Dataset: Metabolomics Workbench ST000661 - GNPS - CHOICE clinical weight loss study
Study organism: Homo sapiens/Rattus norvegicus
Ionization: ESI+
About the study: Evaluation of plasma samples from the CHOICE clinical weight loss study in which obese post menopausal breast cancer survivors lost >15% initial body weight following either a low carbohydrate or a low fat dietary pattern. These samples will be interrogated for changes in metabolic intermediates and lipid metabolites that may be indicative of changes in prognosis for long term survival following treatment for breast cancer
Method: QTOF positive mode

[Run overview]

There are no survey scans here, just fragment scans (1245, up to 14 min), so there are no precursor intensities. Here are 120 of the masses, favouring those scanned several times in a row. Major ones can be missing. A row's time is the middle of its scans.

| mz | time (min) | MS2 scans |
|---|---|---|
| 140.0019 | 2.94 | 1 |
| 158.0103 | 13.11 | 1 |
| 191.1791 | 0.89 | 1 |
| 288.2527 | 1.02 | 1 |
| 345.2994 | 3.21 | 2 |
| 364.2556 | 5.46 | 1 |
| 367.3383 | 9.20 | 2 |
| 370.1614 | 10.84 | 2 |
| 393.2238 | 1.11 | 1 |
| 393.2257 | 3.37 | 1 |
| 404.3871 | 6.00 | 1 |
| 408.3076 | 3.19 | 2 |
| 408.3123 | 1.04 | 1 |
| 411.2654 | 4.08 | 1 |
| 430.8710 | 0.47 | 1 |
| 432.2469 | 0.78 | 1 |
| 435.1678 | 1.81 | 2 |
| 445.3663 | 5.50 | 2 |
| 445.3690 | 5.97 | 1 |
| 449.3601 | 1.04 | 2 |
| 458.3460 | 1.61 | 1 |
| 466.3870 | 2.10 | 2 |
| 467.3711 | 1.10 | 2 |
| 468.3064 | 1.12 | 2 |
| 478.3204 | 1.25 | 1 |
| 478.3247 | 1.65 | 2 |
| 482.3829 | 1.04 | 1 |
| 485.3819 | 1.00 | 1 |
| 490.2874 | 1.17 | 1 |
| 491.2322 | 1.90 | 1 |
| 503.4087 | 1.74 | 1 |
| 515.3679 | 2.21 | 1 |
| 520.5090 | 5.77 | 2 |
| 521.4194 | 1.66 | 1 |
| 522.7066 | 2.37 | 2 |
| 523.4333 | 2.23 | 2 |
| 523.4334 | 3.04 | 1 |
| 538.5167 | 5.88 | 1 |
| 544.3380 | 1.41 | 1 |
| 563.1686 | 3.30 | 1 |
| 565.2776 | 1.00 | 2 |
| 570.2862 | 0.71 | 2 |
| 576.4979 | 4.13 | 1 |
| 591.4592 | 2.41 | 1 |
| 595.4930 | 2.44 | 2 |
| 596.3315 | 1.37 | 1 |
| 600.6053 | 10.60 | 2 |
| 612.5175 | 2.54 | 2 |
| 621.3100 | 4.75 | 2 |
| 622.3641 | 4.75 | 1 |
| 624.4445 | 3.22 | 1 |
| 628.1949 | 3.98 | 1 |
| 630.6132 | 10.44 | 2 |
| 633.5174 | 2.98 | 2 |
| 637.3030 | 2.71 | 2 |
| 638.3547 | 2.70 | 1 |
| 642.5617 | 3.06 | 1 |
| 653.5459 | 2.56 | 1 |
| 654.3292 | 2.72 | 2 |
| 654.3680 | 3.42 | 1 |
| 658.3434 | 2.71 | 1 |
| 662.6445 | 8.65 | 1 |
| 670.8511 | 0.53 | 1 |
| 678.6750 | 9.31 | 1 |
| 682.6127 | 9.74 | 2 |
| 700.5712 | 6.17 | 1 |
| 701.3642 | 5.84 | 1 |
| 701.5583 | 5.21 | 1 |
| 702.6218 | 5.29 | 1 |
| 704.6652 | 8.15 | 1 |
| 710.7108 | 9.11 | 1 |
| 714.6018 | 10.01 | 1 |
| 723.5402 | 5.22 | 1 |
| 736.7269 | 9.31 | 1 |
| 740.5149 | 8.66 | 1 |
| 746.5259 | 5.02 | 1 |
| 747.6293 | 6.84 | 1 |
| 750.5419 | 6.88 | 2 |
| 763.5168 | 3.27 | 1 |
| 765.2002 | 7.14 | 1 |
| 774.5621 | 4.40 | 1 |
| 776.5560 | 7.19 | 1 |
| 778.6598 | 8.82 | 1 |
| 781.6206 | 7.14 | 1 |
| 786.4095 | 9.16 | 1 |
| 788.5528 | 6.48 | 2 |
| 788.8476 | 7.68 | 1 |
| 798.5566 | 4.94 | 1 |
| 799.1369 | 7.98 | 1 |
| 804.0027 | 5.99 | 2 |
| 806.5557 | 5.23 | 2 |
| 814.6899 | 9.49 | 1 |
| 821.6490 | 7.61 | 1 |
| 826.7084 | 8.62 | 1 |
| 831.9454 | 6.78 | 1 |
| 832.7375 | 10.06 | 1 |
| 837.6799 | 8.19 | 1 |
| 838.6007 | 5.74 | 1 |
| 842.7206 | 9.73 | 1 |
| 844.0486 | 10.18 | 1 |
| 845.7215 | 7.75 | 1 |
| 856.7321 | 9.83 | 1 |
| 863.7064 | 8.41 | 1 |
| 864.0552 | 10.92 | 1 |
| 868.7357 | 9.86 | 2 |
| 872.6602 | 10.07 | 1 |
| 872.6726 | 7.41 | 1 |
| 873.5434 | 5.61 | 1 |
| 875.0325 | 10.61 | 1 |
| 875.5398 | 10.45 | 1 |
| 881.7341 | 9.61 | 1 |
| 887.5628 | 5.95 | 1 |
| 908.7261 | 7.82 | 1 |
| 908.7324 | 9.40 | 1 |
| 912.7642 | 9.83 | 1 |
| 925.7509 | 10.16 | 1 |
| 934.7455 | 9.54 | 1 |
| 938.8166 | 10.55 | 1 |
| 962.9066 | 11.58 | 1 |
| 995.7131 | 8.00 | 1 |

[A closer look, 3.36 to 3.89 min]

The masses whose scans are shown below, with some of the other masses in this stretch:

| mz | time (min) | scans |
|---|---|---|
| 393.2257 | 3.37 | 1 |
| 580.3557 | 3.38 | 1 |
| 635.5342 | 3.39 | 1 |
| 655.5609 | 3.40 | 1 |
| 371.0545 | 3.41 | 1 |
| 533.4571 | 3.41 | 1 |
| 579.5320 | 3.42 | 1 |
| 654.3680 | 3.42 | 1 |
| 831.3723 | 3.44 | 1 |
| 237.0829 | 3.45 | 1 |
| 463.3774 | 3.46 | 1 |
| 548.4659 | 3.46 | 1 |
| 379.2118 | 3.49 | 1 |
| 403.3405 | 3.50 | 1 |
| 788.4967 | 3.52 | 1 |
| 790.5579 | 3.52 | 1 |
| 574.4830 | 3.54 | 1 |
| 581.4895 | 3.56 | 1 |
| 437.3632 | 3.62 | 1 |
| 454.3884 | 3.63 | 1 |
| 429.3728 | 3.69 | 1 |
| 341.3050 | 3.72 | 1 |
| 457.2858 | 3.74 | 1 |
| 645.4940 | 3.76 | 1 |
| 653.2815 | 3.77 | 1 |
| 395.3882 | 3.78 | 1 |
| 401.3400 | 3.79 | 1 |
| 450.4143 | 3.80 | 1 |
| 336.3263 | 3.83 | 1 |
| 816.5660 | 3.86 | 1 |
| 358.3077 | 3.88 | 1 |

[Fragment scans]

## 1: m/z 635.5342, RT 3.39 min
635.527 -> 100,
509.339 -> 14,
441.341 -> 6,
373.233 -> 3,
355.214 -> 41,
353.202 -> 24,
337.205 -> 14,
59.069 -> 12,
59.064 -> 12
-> Ion formula probably C38H71N2O5+. This ion alone may not settle the call.

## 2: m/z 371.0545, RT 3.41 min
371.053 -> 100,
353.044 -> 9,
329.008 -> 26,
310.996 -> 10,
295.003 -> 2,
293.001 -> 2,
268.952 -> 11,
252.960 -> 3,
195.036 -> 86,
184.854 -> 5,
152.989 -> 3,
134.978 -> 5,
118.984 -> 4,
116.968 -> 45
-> Reads as metal adduct ion. Confidence 0.78.

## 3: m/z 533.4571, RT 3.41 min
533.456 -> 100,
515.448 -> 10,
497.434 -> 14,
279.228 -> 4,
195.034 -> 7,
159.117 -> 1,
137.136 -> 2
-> Precursor loses H2O to 515.448. Low-mass fragments fit 159.117 C12H15+.

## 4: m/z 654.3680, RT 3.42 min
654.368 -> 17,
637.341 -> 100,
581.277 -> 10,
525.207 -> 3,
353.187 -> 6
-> No confident match or formula.

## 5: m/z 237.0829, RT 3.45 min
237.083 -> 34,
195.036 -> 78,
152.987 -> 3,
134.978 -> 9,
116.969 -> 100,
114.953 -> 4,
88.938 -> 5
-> Reads as inorganic or metal-containing ion. Confidence 0.93.

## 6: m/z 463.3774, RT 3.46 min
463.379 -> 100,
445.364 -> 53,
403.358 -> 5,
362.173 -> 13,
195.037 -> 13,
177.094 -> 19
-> Ion formula probably C29H51O4+.

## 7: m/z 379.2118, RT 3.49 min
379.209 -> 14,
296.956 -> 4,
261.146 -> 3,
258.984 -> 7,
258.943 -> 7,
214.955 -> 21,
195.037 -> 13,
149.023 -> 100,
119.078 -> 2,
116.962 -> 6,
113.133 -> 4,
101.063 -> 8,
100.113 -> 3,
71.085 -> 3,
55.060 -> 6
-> Ion formula probably C21H31O6+. Confidence 0.59. Likely class: Benzene and substituted derivatives.
Fragment ions: 149.023 C8H5O3+ | 379.209 C21H31O6+ (precursor)

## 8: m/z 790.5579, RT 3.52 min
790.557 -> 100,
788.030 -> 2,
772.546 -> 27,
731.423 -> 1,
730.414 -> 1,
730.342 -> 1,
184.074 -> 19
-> Ion formula probably C42H81NO10P+. Confidence 0.56.
Fragment ions: 184.074 C5H15NO4P+ | 772.546 C42H79NO9P+ loss of H2O | 790.557 C42H81NO10P+ (precursor)

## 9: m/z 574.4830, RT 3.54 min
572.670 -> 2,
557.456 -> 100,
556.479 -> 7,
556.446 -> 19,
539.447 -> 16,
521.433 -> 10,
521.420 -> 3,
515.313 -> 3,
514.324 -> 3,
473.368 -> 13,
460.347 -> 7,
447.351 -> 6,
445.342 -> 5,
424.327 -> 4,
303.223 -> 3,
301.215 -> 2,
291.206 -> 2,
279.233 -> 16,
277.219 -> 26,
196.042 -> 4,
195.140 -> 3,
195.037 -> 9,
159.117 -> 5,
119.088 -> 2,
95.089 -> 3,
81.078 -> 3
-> Precursor loses H2O + NH3 to 539.447. Low-mass fragments fit 159.117 C12H15+.

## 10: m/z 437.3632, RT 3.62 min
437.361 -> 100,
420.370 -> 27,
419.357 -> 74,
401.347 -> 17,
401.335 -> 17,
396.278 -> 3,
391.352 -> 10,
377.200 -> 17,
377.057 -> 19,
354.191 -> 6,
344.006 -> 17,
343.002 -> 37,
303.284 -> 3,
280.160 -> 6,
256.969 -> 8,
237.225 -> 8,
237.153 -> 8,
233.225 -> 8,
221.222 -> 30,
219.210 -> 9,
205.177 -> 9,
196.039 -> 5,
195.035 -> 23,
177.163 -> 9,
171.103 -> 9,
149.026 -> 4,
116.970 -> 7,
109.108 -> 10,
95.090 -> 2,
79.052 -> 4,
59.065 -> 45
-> Ion formula probably C27H49O4+. This scan alone may not settle the call.

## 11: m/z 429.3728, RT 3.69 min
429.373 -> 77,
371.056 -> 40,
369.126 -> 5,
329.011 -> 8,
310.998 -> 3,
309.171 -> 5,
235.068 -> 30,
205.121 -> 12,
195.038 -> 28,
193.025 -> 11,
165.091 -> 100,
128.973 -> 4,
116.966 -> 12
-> Ion formula C29H49O2+; adduct and structure open. This scan alone may not settle the call.

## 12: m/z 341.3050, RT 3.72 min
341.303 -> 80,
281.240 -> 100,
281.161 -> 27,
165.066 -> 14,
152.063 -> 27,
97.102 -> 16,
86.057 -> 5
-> Ion formula probably C21H41O3+. This ion alone may not settle the call.

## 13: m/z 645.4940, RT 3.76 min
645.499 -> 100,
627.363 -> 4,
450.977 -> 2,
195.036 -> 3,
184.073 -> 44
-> A weak lead: SM 30:2;O2, C35H69N2O6P, [M+H]+. Confidence 0.68.
Fragment ions: 184.073 C5H15NO4P+ | 645.499 C35H70N2O6P+ (precursor)

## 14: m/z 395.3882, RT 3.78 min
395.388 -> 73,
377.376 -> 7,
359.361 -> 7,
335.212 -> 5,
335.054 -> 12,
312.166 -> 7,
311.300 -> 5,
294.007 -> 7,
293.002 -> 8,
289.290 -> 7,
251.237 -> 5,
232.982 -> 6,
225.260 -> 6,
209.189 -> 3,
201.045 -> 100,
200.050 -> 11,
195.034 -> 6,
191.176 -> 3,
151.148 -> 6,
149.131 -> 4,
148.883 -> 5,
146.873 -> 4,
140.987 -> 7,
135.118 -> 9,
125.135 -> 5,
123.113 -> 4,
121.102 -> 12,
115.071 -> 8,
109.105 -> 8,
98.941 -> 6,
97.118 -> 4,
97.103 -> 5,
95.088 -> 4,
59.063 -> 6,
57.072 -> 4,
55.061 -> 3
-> Ion formula probably C26H51O2+. The call may need more than this one scan.

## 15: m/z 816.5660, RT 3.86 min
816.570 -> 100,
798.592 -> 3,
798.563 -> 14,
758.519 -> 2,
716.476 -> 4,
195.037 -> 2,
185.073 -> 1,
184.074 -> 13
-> Ion formula probably C44H81NO10P+. What was isolated is the M+2 isotope of that ion.

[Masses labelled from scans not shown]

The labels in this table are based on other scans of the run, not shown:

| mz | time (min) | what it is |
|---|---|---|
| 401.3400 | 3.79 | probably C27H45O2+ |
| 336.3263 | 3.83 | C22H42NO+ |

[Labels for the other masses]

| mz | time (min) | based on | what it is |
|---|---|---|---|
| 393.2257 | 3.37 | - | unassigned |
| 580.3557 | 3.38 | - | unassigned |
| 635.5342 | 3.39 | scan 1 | tentatively C38H71N2O5+ |
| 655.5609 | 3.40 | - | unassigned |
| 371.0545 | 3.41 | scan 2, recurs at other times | probably a metal adduct ion (perhaps background, or a peak's tail) |
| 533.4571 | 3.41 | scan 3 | unassigned |
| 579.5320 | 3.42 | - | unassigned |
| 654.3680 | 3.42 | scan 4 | unassigned |
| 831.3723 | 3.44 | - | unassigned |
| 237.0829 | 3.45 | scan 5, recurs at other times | probably an inorganic or metal-containing ion (perhaps background, or a peak's tail) |
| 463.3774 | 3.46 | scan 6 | tentatively C29H51O4+ |
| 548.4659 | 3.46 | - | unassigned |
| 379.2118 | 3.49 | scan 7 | tentatively C21H31O6+ |
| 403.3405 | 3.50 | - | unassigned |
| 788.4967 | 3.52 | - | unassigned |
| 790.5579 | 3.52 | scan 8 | tentatively C42H81NO10P+ |
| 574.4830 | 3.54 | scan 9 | unassigned |
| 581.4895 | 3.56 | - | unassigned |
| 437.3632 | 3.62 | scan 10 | tentatively C27H49O4+ |
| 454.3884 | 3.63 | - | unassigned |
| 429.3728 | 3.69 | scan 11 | probably C29H49O2+ |
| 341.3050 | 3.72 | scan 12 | tentatively C21H41O3+ |
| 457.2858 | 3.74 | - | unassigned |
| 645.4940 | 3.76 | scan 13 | tentatively SM 30:2;O2, C35H69N2O6P [M+H]+ |
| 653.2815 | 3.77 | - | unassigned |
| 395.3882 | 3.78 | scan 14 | tentatively C26H51O2+ |
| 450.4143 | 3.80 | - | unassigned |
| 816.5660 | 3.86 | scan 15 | perhaps an isotope peak of C44H81NO10P+ |
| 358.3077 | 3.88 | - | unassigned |